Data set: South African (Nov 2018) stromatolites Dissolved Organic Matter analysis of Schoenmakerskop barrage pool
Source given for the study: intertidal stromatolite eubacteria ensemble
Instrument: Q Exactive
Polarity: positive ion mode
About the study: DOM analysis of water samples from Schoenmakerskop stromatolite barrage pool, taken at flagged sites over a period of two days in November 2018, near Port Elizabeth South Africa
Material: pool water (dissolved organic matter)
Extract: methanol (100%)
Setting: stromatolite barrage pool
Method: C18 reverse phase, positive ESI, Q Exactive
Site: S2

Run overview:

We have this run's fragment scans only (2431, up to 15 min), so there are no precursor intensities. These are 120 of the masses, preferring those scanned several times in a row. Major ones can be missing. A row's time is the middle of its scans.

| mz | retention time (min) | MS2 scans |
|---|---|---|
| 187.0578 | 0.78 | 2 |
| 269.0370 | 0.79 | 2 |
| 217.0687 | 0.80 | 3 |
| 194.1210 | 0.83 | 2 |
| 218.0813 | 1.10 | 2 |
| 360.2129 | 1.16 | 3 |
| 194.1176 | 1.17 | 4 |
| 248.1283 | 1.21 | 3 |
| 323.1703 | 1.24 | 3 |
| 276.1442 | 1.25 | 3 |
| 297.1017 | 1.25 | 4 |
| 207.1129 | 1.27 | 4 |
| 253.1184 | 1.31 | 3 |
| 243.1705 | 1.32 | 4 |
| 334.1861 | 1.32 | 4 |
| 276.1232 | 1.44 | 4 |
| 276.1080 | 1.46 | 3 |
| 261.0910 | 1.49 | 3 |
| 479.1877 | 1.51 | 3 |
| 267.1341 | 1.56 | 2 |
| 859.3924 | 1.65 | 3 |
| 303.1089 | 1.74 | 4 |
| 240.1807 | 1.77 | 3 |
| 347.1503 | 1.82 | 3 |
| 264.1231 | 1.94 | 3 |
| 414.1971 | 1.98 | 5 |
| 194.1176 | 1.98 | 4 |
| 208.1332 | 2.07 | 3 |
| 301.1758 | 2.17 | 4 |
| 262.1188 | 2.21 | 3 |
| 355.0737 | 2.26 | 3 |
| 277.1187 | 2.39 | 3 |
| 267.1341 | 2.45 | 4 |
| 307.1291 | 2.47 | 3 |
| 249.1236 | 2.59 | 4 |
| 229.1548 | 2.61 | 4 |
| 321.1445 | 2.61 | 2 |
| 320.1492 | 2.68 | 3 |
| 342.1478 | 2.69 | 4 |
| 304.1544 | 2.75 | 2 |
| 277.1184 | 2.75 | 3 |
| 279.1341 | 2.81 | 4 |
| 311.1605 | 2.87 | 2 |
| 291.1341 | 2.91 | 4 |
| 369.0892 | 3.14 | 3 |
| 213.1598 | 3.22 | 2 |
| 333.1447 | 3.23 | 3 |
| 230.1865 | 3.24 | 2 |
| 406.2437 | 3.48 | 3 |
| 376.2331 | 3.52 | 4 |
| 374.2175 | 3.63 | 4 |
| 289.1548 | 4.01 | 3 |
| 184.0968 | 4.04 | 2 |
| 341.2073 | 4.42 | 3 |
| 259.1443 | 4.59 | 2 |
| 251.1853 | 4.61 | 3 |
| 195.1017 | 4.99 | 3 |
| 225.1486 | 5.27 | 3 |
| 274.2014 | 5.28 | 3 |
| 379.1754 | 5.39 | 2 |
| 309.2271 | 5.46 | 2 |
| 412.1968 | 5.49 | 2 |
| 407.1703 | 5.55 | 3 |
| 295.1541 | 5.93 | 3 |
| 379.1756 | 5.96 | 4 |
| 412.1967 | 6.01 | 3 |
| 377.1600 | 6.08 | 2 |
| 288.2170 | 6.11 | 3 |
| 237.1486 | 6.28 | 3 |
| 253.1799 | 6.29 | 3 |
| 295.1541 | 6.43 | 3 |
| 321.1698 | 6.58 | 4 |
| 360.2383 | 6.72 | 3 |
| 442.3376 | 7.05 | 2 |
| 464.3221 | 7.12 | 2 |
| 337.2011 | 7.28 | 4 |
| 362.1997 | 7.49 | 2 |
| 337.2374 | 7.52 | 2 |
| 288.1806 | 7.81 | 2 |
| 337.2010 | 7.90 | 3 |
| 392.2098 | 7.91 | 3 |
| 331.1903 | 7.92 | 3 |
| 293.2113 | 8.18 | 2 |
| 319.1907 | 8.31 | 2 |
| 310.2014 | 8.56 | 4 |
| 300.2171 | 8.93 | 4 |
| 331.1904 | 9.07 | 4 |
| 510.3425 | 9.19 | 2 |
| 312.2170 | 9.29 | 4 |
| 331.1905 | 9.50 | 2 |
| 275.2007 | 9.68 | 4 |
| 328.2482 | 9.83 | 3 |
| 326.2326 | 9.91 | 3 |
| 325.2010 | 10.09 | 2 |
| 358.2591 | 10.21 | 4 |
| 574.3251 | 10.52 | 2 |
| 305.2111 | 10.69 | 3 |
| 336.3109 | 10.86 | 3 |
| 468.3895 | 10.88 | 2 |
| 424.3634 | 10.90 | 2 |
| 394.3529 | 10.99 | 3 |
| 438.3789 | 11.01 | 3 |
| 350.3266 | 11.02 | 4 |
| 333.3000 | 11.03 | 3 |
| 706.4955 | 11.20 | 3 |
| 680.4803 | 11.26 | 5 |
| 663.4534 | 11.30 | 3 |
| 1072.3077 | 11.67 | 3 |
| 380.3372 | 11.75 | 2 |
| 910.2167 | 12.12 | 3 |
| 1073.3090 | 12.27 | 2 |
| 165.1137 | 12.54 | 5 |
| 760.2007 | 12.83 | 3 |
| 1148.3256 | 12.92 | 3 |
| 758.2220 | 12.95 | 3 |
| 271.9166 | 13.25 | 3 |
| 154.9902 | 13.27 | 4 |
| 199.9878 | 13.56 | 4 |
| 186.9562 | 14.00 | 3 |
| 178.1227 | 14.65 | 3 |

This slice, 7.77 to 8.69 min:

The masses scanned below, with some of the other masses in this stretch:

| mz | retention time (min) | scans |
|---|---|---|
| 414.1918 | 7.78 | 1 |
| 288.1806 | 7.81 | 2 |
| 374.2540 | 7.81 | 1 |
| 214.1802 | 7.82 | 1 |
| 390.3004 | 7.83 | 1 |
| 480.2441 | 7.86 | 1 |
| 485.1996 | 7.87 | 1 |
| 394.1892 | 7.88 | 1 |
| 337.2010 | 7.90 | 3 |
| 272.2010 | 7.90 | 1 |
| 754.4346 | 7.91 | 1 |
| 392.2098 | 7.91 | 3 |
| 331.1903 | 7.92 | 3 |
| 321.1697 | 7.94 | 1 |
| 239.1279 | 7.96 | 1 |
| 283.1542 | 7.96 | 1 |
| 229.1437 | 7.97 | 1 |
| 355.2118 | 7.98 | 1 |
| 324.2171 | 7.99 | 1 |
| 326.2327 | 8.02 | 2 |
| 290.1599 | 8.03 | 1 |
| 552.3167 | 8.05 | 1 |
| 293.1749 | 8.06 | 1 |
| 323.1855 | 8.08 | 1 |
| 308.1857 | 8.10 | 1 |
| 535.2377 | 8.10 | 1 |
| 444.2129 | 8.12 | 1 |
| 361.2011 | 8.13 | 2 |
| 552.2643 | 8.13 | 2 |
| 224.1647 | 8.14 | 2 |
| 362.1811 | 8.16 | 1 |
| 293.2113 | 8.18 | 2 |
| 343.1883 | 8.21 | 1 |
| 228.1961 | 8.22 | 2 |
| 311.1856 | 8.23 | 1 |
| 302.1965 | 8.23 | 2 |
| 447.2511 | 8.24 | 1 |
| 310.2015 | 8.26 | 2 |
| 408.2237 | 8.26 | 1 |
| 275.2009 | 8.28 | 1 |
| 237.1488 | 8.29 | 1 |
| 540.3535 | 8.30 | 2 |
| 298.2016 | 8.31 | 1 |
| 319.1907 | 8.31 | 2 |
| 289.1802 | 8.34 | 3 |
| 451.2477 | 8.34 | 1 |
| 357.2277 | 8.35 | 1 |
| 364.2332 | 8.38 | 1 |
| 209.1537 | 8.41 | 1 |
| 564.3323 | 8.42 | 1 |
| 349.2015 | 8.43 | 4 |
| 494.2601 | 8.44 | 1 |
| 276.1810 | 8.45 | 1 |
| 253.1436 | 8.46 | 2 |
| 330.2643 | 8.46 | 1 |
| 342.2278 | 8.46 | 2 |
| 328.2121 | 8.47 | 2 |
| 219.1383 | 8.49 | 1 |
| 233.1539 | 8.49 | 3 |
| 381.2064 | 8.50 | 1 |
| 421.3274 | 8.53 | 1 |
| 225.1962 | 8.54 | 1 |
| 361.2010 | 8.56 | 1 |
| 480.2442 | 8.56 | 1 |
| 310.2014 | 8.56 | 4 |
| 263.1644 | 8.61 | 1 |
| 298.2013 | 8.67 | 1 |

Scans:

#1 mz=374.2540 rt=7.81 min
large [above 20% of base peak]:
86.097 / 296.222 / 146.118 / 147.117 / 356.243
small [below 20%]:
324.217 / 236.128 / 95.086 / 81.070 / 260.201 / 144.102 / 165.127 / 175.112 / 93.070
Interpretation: Ion C19H36NO6+, likely [M+H]+ of C19H35NO6; structure open. Class: Carboxylic acids and derivatives.
Annotated peaks: 81.070: C6H9+; 86.097: C5H12N+; 93.070: C7H9+; 95.086: C7H11+; 144.102: C7H14NO2+; 146.118: C7H16NO2+; 147.117: C11H15+; 165.127: C11H17O+; 175.112: C12H15O+; 260.201: C17H26NO+; 296.222: C17H30NO3+ (C2H6O3 lost); 324.217: C18H30NO4+; 356.243: C19H34NO5+ (H2O lost)

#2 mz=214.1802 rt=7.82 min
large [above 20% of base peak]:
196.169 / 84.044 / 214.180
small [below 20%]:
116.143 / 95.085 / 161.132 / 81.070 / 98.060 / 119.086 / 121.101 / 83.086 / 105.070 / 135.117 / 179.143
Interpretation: Ion C12H24NO2+, likely [M+H]+ of C12H23NO2; structure open.
Annotated peaks: 81.070: C6H9+ (C6H15NO2 lost); 84.044: C4H6NO+ (C8H18O lost); 95.085: C7H11+ (C5H13NO2 lost); 116.143: C7H18N+ (C5H6O2 lost); 161.132: C12H17+ (2 H2O + NH3 lost); 196.169: C12H22NO+ (H2O lost); 214.180: C12H24NO2+ (precursor)

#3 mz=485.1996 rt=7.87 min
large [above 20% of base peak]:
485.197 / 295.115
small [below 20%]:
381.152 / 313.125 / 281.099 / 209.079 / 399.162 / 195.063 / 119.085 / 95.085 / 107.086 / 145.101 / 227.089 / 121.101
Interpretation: Ion C21H34NaO11+, likely [M+Na]+ of C21H34O11; structure open. Class: Carboxylic acids and derivatives.
Candidates for C21H34O11 [M+Na]+, with the chance of each: COC(=O)CC(C)OC(=O)CC(C)OC(=O)CC(C)OC(=O)CC(C)OC(=O)CC(C)O (in silico) 13%; something else 87%
Annotated peaks: 95.085: C7H11+; 107.086: C8H11+; 119.085: C9H11+; 145.101: C11H13+; 195.063: C8H12NaO4+; 209.079: C9H14NaO4+; 227.089: C9H16NaO5+; 281.099: C12H18NaO6+; 295.115: C13H20NaO6+ (C8H14O5 lost); 313.125: C13H22NaO7+ (C8H12O4 lost); 381.152: C17H26NaO8+ (C4H8O3 lost); 399.162: C17H28NaO9+ (C4H6O2 lost); 485.197: C21H34NaO11+ (precursor)

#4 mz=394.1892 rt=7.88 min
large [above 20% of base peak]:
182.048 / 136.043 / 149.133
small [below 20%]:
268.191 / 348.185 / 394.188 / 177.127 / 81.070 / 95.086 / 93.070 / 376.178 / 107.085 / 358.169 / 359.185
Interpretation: Ion C17H32NO7S+, likely [M+H]+ of C17H31NO7S; structure open. Class: Carboxylic acids and derivatives.
Annotated peaks: 81.070: C6H9+; 93.070: C7H9+; 95.086: C7H11+; 107.085: C8H11+; 136.043: C4H10NO2S+; 149.133: C11H17+; 177.127: C12H17O+; 182.048: C5H12NO4S+; 268.191: C15H26NO3+ (C2H6O4S lost); 348.185: C16H30NO5S+ (CH2O2 lost); 358.169: C17H28NO5S+ (2 H2O lost); 376.178: C17H30NO6S+ (H2O lost); 394.188: C17H32NO7S+ (precursor)

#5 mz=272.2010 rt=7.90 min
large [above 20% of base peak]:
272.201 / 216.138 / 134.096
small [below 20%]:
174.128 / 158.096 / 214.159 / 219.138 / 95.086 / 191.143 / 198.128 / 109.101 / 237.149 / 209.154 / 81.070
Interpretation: Ion C18H26NO+, likely [M+H]+ of C18H25NO; structure open.
Annotated peaks: 81.070: C6H9+ (C12H17NO lost); 95.086: C7H11+ (C11H15NO lost); 109.101: C8H13+ (C10H13NO lost); 134.096: C9H12N+ (C9H14O lost); 158.096: C11H12N+ (C7H14O lost); 174.128: C12H16N+ (C6H10O lost); 191.143: C13H19O+ (C5H7N lost); 198.128: C14H16N+ (C4H10O lost); 214.159: C15H20N+ (C3H6O lost); 216.138: C14H18NO+ (C4H8 lost); 272.201: C18H26NO+ (precursor)

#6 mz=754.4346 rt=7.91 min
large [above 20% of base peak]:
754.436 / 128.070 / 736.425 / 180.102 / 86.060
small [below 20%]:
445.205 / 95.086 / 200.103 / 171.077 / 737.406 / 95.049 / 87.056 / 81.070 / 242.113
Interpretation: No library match. Ranked ion formulas (unconfirmed): C35H60N7O11+ 0.41. Mass differences fit NH3 to 737.406, H2O to 736.425. Low-mass fragments fit 171.077 C7H11N2O3+, 128.070 C6H10NO2+, 95.086 C7H11+, 95.049 C6H7O+, 87.056 C3H7N2O+, 86.060 C4H8NO+, 81.070 C6H9+.

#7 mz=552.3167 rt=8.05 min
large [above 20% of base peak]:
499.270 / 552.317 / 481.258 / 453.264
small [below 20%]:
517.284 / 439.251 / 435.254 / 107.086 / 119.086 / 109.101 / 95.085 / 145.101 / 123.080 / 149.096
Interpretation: Ion C29H46NO9+, likely [M+NH4]+ of C29H42O9; structure open.
Annotated peaks: 95.085: C7H11+; 107.086: C8H11+; 109.101: C8H13+; 119.086: C9H11+; 123.080: C8H11O+; 145.101: C11H13+; 453.264: C28H37O5+; 481.258: C29H37O6+; 499.270: C29H39O7+ (2 H2O + NH3 lost); 552.317: C29H46NO9+ (precursor)

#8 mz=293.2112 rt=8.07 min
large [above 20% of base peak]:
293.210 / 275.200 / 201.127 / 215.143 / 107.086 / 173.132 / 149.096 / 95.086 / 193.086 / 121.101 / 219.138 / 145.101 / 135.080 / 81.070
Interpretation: Ion formula C18H29O3+; adduct and structure open.
Annotated peaks: 81.070: C6H9+; 95.086: C7H11+ (C11H18O3 lost); 107.086: C8H11+ (C10H18O3 lost); 135.080: C9H11O+ (C9H18O2 lost); 145.101: C11H13+ (C7H16O3 lost); 149.096: C10H13O+ (C8H16O2 lost); 173.132: C13H17+ (C5H12O3 lost); 193.086: C11H13O3+ (C7H16 lost); 215.143: C15H19O+; 219.138: C14H19O2+ (C4H10O lost); 275.200: C18H27O2+ (H2O lost); 293.210: C18H29O3+ (precursor)

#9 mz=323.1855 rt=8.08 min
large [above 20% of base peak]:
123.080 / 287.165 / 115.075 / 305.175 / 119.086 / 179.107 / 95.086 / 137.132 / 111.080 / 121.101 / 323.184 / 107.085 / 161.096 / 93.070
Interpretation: Ion formula C18H27O5+; adduct and structure open.
Annotated peaks: 93.070: C7H9+; 95.086: C7H11+; 107.085: C8H11+; 111.080: C7H11O+; 115.075: C6H11O2+; 119.086: C9H11+; 123.080: C8H11O+; 137.132: C10H17+ (C8H10O5 lost); 161.096: C11H13O+ (C7H14O4 lost); 179.107: C11H15O2+ (C7H12O3 lost); 287.165: C18H23O3+ (2 H2O lost); 305.175: C18H25O4+ (H2O lost); 323.184: C18H27O5+ (precursor)

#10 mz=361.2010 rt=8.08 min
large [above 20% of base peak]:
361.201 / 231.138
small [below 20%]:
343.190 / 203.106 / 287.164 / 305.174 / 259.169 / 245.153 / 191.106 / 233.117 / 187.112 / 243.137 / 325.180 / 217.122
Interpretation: Ion formula C21H29O5+; adduct and structure open.
Annotated peaks: 187.112: C13H15O+ (C8H14O4 lost); 191.106: C12H15O2+ (C9H14O3 lost); 203.106: C13H15O2+ (C8H14O3 lost); 217.122: C14H17O2+ (C7H12O3 lost); 231.138: C15H19O2+ (C6H10O3 lost); 233.117: C14H17O3+ (C7H12O2 lost); 243.137: C16H19O2+ (C5H10O3 lost); 245.153: C16H21O2+ (C5H8O3 lost); 259.169: C17H23O2+ (C4H6O3 lost); 287.164: C18H23O3+ (C3H6O2 lost); 305.174: C18H25O4+ (C3H4O lost); 325.180: C21H25O3+ (2 H2O lost); 343.190: C21H27O4+ (H2O lost); 361.201: C21H29O5+ (precursor)

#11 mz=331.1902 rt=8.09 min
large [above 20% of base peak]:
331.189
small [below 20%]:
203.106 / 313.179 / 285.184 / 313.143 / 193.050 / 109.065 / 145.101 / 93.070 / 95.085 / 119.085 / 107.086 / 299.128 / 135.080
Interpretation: Ion formula C20H27O4+; adduct and structure open.
Annotated peaks: 93.070: C7H9+; 95.085: C7H11+; 107.086: C8H11+; 109.065: C7H9O+; 119.085: C9H11+; 135.080: C9H11O+ (C11H16O3 lost); 145.101: C11H13+ (C9H14O4 lost); 193.050: C10H9O4+ (C10H18 lost); 203.106: C13H15O2+ (C7H12O2 lost); 285.184: C19H25O2+ (CH2O2 lost); 313.179: C20H25O3+ (H2O lost); 331.189: C20H27O4+ (precursor)

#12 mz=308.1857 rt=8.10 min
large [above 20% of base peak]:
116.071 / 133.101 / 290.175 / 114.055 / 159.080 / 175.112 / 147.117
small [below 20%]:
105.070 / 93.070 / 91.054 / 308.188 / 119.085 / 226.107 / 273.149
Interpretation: Ion C17H26NO4+, likely [M+H]+ of C17H25NO4; structure open. Class: Carboxylic acids and derivatives.
Annotated peaks: 91.054: C7H7+; 93.070: C7H9+; 105.070: C8H9+; 114.055: C5H8NO2+ (C12H18O2 lost); 116.071: C5H10NO2+ (C12H16O2 lost); 119.085: C9H11+ (C8H15NO4 lost); 133.101: C10H13+ (C7H13NO4 lost); 147.117: C11H15+ (C6H11NO4 lost); 159.080: C11H11O+ (C6H15NO3 lost); 175.112: C12H15O+ (C5H11NO3 lost); 226.107: C11H16NO4+ (C6H10 lost); 273.149: C17H21O3+ (H2O + NH3 lost); 290.175: C17H24NO3+ (H2O lost); 308.188: C17H26NO4+ (precursor)

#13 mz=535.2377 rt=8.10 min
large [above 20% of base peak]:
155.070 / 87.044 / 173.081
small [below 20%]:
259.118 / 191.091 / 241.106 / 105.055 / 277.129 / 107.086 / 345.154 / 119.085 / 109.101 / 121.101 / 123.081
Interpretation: [M+H]+ of C24H38O13, probably CC(O)CC(=O)OC(C)CC(=O)OC(C)CC(=O)OC(C)CC(=O)OC(C)CC(=O)OC(C)CC(=O)O. Class: Carboxylic acids and derivatives.
Candidates for C24H38O13 [M+H]+, with the chance of each: CC(O)CC(=O)OC(C)CC(=O)OC(C)CC(=O)OC(C)CC(=O)OC(C)CC(=O)OC(C)CC(=O)O 72%; something else 28%
Annotated peaks: 87.044: C4H7O2+; 105.055: C4H9O3+; 107.086: C8H11+; 155.070: C8H11O3+; 173.081: C8H13O4+; 191.091: C8H15O5+; 241.106: C12H17O5+; 259.118: C12H19O6+; 277.129: C12H21O7+

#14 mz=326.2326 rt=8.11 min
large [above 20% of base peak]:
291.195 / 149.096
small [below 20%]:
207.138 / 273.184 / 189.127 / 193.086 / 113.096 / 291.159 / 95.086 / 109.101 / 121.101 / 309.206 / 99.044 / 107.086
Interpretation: Ion C18H32NO4+, likely [M+NH4]+ of C18H28O4; structure open.
Annotated peaks: 95.086: C7H11+; 99.044: C5H7O2+; 107.086: C8H11+; 109.101: C8H13+; 113.096: C7H13O+; 149.096: C10H13O+ (C8H19NO3 lost); 207.138: C13H19O2+ (C5H13NO2 lost); 273.184: C18H25O2+ (2 H2O + NH3 lost); 291.195: C18H27O3+ (H2O + NH3 lost); 309.206: C18H29O4+ (NH3 lost)

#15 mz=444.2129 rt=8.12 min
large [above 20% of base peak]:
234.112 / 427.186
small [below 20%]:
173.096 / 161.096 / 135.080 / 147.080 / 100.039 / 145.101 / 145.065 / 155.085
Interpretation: Ion formula C23H30N3O6+; adduct and structure open. Class: Benzene and substituted derivatives.
Annotated peaks: 135.080: C9H11O+; 161.096: C11H13O+; 173.096: C12H13O+; 234.112: C13H16NO3+; 427.186: C23H27N2O6+ (NH3 lost)

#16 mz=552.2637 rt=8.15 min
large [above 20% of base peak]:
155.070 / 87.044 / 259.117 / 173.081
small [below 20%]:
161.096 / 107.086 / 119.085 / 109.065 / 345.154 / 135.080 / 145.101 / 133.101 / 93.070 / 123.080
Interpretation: Elutes with scan 13, and the two masses fit one molecule, C24H38O13, as [M+H]+ there and [M+NH4]+ here. That would make the ion C24H42NO13+.
Candidates for C24H38O13 [M+NH4]+, with the chance of each: CC(O)CC(=O)OC(C)CC(=O)OC(C)CC(=O)OC(C)CC(=O)OC(C)CC(=O)OC(C)CC(=O)O 50%; something else 50%
Annotated peaks: 87.044: C4H7O2+; 93.070: C7H9+; 107.086: C8H11+; 109.065: C7H9O+; 119.085: C9H11+; 123.080: C8H11O+; 133.101: C10H13+; 135.080: C9H11O+; 145.101: C11H13+; 155.070: C8H11O3+; 161.096: C11H13O+; 173.081: C8H13O4+; 259.117: C12H19O6+; 345.154: C16H25O8+

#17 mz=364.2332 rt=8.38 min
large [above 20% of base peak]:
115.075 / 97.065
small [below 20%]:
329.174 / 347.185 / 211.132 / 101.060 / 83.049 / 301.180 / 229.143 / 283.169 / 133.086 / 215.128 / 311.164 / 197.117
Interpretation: Ion formula probably C17H34NO7+.
Annotated peaks: 83.049: C5H7O+; 97.065: C6H9O+; 101.060: C5H9O2+; 115.075: C6H11O2+; 133.086: C6H13O3+; 215.128: C11H19O4+ (C6H15NO3 lost); 229.143: C12H21O4+ (C5H13NO3 lost)

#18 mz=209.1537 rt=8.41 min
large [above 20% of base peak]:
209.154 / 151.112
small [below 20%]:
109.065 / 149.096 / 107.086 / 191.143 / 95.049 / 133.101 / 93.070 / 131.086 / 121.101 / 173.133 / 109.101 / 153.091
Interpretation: Ion formula C13H21O2+; adduct and structure open.
Annotated peaks: 93.070: C7H9+ (C6H12O2 lost); 95.049: C6H7O+ (C7H14O lost); 107.086: C8H11+ (C5H10O2 lost); 109.065: C7H9O+ (C6H12O lost); 109.101: C8H13+ (C5H8O2 lost); 131.086: C10H11+; 133.101: C10H13+ (C3H8O2 lost); 149.096: C10H13O+ (C3H8O lost); 151.112: C10H15O+ (C3H6O lost); 153.091: C9H13O2+ (C4H8 lost); 173.133: C13H17+ (2 H2O lost); 191.143: C13H19O+ (H2O lost); 209.154: C13H21O2+ (precursor)

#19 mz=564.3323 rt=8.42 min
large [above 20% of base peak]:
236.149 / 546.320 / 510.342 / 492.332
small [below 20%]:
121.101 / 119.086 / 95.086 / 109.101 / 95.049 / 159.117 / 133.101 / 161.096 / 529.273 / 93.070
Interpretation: Precursor ion composition C34H46NO6+; no structure assigned.
Annotated peaks: 93.070: C7H9+; 95.049: C6H7O+; 95.086: C7H11+; 109.101: C8H13+; 119.086: C9H11+; 133.101: C10H13+; 159.117: C12H15+; 161.096: C11H13O+; 236.149: C10H22NO5+; 546.320: C34H44NO5+ (H2O lost)

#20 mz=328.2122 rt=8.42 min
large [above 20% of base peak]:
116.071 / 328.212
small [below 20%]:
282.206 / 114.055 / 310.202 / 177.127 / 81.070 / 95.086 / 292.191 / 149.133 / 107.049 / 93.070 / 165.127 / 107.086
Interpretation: Ion formula C17H30NO5+; adduct and structure open. Class: Carboxylic acids and derivatives.
Annotated peaks: 81.070: C6H9+; 95.086: C7H11+; 107.049: C7H7O+; 114.055: C5H8NO2+; 116.071: C5H10NO2+; 149.133: C11H17+ (C6H13NO5 lost); 177.127: C12H17O+ (C5H13NO4 lost); 282.206: C16H28NO3+ (CH2O2 lost); 292.191: C17H26NO3+ (2 H2O lost); 310.202: C17H28NO4+ (H2O lost); 328.212: C17H30NO5+ (precursor)

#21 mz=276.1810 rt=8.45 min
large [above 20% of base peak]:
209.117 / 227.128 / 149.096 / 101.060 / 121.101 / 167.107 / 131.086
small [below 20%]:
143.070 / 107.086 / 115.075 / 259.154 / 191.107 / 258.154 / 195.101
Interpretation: Ion C13H26NO5+, likely [M+NH4]+ of C13H22O5; structure open.
Annotated peaks: 101.060: C5H9O2+ (C8H17NO3 lost); 107.086: C8H11+; 115.075: C6H11O2+ (C7H15NO3 lost); 131.086: C10H11+; 143.070: C7H11O3+ (C6H15NO2 lost); 149.096: C10H13O+; 167.107: C10H15O2+; 191.107: C12H15O2+; 195.101: C11H15O3+; 209.117: C12H17O3+; 227.128: C12H19O4+; 259.154: C13H23O5+ (NH3 lost)

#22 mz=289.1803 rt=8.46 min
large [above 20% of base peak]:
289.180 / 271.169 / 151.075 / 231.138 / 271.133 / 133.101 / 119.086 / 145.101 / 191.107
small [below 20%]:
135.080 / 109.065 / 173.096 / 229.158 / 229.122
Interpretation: Ion formula C18H25O3+; adduct and structure open.
Annotated peaks: 109.065: C7H9O+ (C11H16O2 lost); 119.086: C9H11+ (C9H14O3 lost); 133.101: C10H13+ (C8H12O3 lost); 135.080: C9H11O+ (C9H14O2 lost); 145.101: C11H13+ (C7H12O3 lost); 151.075: C9H11O2+ (C9H14O lost); 173.096: C12H13O+ (C6H12O2 lost); 191.107: C12H15O2+ (C6H10O lost); 229.122: C15H17O2+ (C3H8O lost); 229.158: C16H21O+ (C2H4O2 lost); 231.138: C15H19O2+ (C3H6O lost); 271.169: C18H23O2+ (H2O lost); 289.180: C18H25O3+ (precursor)

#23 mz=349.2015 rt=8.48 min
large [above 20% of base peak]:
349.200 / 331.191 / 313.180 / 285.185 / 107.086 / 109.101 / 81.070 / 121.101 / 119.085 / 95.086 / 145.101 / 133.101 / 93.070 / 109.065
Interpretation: Ion C20H29O5+, likely [M+H]+ of C20H28O5; structure open.
Annotated peaks: 81.070: C6H9+; 93.070: C7H9+; 95.086: C7H11+; 107.086: C8H11+; 109.065: C7H9O+; 109.101: C8H13+; 119.085: C9H11+; 133.101: C10H13+; 145.101: C11H13+; 285.185: C19H25O2+ (CH2O2 + H2O lost); 313.180: C20H25O3+ (2 H2O lost); 331.191: C20H27O4+ (H2O lost); 349.200: C20H29O5+ (precursor)

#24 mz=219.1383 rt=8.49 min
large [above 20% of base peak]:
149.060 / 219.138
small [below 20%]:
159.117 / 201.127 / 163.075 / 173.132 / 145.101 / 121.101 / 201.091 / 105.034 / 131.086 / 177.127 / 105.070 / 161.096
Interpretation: Ion formula C14H19O2+; adduct and structure open.
Annotated peaks: 105.034: C7H5O+ (C7H14O lost); 105.070: C8H9+ (C6H10O2 lost); 131.086: C10H11+ (C4H8O2 lost); 145.101: C11H13+ (C3H6O2 lost); 149.060: C9H9O2+ (C5H10 lost); 159.117: C12H15+ (C2H4O2 lost); 161.096: C11H13O+ (C3H6O lost); 163.075: C10H11O2+ (C4H8 lost); 173.132: C13H17+ (CH2O2 lost); 177.127: C12H17O+ (C2H2O lost); 201.127: C14H17O+ (H2O lost); 219.138: C14H19O2+ (precursor)

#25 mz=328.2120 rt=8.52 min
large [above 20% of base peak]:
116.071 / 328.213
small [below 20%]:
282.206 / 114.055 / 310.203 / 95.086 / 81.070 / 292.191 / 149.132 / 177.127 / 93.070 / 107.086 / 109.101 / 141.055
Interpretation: Ion formula C17H30NO5+; adduct and structure open. Class: Carboxylic acids and derivatives.
Annotated peaks: 81.070: C6H9+; 93.070: C7H9+; 95.086: C7H11+; 107.086: C8H11+; 109.101: C8H13+; 114.055: C5H8NO2+; 116.071: C5H10NO2+; 141.055: C7H9O3+ (C10H21NO2 lost); 149.132: C11H17+ (C6H13NO5 lost); 177.127: C12H17O+ (C5H13NO4 lost); 282.206: C16H28NO3+ (CH2O2 lost); 292.191: C17H26NO3+ (2 H2O lost); 328.213: C17H30NO5+ (precursor)

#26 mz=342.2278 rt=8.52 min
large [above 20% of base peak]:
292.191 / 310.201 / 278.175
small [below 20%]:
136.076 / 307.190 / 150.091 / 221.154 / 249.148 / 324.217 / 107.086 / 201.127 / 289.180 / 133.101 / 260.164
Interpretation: Ion C18H32NO5+, likely [M+H]+ of C18H31NO5; structure open.
Annotated peaks: 278.175: C16H24NO3+; 292.191: C17H26NO3+; 310.201: C17H28NO4+ (CH4O lost)

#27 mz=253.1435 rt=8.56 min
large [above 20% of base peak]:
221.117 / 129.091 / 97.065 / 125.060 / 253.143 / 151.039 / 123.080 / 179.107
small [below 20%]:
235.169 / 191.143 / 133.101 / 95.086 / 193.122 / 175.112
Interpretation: Ion formula C14H21O4+; adduct and structure open.
Annotated peaks: 95.086: C7H11+ (C7H10O4 lost); 97.065: C6H9O+ (C8H12O3 lost); 123.080: C8H11O+ (C6H10O3 lost); 125.060: C7H9O2+ (C7H12O2 lost); 129.091: C7H13O2+ (C7H8O2 lost); 133.101: C10H13+ (C4H8O4 lost); 151.039: C8H7O3+ (C6H14O lost); 175.112: C12H15O+ (C2H6O3 lost); 179.107: C11H15O2+ (C3H6O2 lost); 191.143: C13H19O+ (CH2O3 lost); 193.122: C12H17O2+ (C2H4O2 lost); 221.117: C13H17O3+ (CH4O lost); 253.143: C14H21O4+ (precursor)

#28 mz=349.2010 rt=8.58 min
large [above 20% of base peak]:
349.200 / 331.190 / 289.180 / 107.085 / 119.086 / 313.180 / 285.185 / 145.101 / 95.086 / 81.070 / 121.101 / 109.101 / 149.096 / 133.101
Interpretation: Ion C20H29O5+, likely [M+H]+ of C20H28O5; structure open.
Annotated peaks: 81.070: C6H9+; 95.086: C7H11+; 107.085: C8H11+; 109.101: C8H13+; 119.086: C9H11+; 133.101: C10H13+; 145.101: C11H13+; 149.096: C10H13O+; 285.185: C19H25O2+ (CH2O2 + H2O lost); 289.180: C18H25O3+ (C2H4O2 lost); 313.180: C20H25O3+ (2 H2O lost); 331.190: C20H27O4+ (H2O lost); 349.200: C20H29O5+ (precursor)

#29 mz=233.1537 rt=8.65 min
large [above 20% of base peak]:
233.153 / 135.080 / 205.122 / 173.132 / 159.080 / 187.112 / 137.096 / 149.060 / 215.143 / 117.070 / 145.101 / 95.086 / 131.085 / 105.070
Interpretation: Ion formula C15H21O2+; adduct and structure open.
Annotated peaks: 95.086: C7H11+ (C8H10O2 lost); 105.070: C8H9+ (C7H12O2 lost); 117.070: C9H9+ (C6H12O2 lost); 131.085: C10H11+ (C5H10O2 lost); 135.080: C9H11O+ (C6H10O lost); 137.096: C9H13O+ (C6H8O lost); 145.101: C11H13+ (C4H8O2 lost); 149.060: C9H9O2+ (C6H12 lost); 159.080: C11H11O+ (C4H10O lost); 173.132: C13H17+ (C2H4O2 lost); 187.112: C13H15O+ (C2H6O lost); 205.122: C13H17O2+ (C2H4 lost); 215.143: C15H19O+ (H2O lost); 233.153: C15H21O2+ (precursor)

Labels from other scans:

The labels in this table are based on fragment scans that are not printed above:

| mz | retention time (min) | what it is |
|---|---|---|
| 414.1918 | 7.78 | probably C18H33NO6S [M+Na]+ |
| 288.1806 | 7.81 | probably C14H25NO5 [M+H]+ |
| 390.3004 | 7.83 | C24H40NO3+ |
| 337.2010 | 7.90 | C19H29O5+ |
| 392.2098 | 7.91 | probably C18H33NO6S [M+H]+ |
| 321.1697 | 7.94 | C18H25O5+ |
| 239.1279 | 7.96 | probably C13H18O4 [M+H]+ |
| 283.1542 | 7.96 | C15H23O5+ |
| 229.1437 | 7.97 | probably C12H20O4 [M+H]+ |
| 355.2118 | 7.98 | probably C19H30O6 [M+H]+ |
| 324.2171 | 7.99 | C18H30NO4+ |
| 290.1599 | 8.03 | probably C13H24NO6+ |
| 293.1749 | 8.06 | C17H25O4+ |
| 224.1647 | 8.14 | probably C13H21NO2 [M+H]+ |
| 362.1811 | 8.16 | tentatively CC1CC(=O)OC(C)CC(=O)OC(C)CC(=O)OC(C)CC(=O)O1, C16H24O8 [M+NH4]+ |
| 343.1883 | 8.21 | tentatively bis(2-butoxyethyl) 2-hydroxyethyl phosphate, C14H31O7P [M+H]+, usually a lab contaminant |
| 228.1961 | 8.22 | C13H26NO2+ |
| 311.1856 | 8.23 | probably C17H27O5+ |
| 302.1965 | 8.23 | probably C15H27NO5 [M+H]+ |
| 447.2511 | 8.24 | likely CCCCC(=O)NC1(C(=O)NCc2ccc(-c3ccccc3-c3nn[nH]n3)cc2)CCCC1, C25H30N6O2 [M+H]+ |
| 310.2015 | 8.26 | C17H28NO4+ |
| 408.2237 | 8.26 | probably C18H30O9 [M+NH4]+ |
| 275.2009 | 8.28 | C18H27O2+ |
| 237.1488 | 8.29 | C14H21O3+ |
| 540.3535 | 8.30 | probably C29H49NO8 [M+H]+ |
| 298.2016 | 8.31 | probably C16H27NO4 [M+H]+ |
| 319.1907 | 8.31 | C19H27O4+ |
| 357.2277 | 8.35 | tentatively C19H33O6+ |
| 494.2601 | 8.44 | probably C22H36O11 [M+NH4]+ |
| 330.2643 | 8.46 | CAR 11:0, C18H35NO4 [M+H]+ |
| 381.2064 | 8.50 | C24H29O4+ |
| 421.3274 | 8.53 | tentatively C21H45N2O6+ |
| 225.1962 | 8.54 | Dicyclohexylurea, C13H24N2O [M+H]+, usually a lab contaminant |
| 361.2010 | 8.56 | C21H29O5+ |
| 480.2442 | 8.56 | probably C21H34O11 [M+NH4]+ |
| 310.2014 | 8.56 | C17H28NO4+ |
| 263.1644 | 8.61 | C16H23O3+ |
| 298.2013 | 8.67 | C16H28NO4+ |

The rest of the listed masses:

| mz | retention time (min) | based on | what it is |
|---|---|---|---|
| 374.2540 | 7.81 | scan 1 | probably C19H35NO6 [M+H]+ |
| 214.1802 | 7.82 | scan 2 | probably C12H23NO2 [M+H]+ |
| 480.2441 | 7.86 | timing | probably [M+NH4]+ of the molecule that gives 485.1996 (C21H34O11) |
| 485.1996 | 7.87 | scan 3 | probably C21H34O11 [M+Na]+ |
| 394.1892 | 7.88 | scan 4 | probably C17H31NO7S [M+H]+ |
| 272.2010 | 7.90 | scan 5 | probably C18H25NO [M+H]+ |
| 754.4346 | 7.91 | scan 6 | unassigned |
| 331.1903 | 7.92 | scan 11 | C20H27O4+ |
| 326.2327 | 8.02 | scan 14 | probably C18H28O4 [M+NH4]+ |
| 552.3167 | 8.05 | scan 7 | probably C29H42O9 [M+NH4]+ |
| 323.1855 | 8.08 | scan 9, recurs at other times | C18H27O5+ (perhaps background, or a peak's tail) |
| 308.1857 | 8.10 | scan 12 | probably C17H25NO4 [M+H]+ |
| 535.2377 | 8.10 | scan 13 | likely CC(O)CC(=O)OC(C)CC(=O)OC(C)CC(=O)OC(C)CC(=O)OC(C)CC(=O)OC(C)CC(=O)O, C24H38O13 [M+H]+, usually a lab contaminant |
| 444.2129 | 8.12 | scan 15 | C23H30N3O6+ |
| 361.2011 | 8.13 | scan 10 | C21H29O5+ |
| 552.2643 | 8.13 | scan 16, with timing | probably [M+NH4]+ of the molecule that gives 535.2377 (C24H38O13), usually a lab contaminant |
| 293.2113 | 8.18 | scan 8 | C18H29O3+ |
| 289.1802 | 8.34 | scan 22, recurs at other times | C18H25O3+ (perhaps background, or a peak's tail) |
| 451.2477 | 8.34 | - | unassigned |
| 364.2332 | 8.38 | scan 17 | tentatively C17H34NO7+ |
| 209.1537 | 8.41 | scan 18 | C13H21O2+ |
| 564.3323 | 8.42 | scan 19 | C34H46NO6+ |
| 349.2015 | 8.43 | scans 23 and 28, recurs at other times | probably C20H28O5 [M+H]+ (perhaps background, or a peak's tail) |
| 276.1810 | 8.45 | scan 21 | probably C13H22O5 [M+NH4]+ |
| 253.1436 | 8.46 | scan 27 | C14H21O4+ |
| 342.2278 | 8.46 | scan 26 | probably C18H31NO5 [M+H]+ |
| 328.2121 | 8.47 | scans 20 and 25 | C17H30NO5+ |
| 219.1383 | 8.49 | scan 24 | C14H19O2+ |
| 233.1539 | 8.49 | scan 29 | C15H21O2+ |

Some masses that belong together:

- At 7.87 min, 2 masses probably come from one molecule, C21H34O11: 485.1996 [M+Na]+ and 480.2441 [M+NH4]+.
- At 8.10 min, 2 masses probably come from one molecule, likely CC(O)CC(=O)OC(C)CC(=O)OC(C)CC(=O)OC(C)CC(=O)OC(C)CC(=O)OC(C)CC(=O)O (C24H38O13), usually a lab contaminant: 535.2377 [M+H]+ and 552.2643 [M+NH4]+.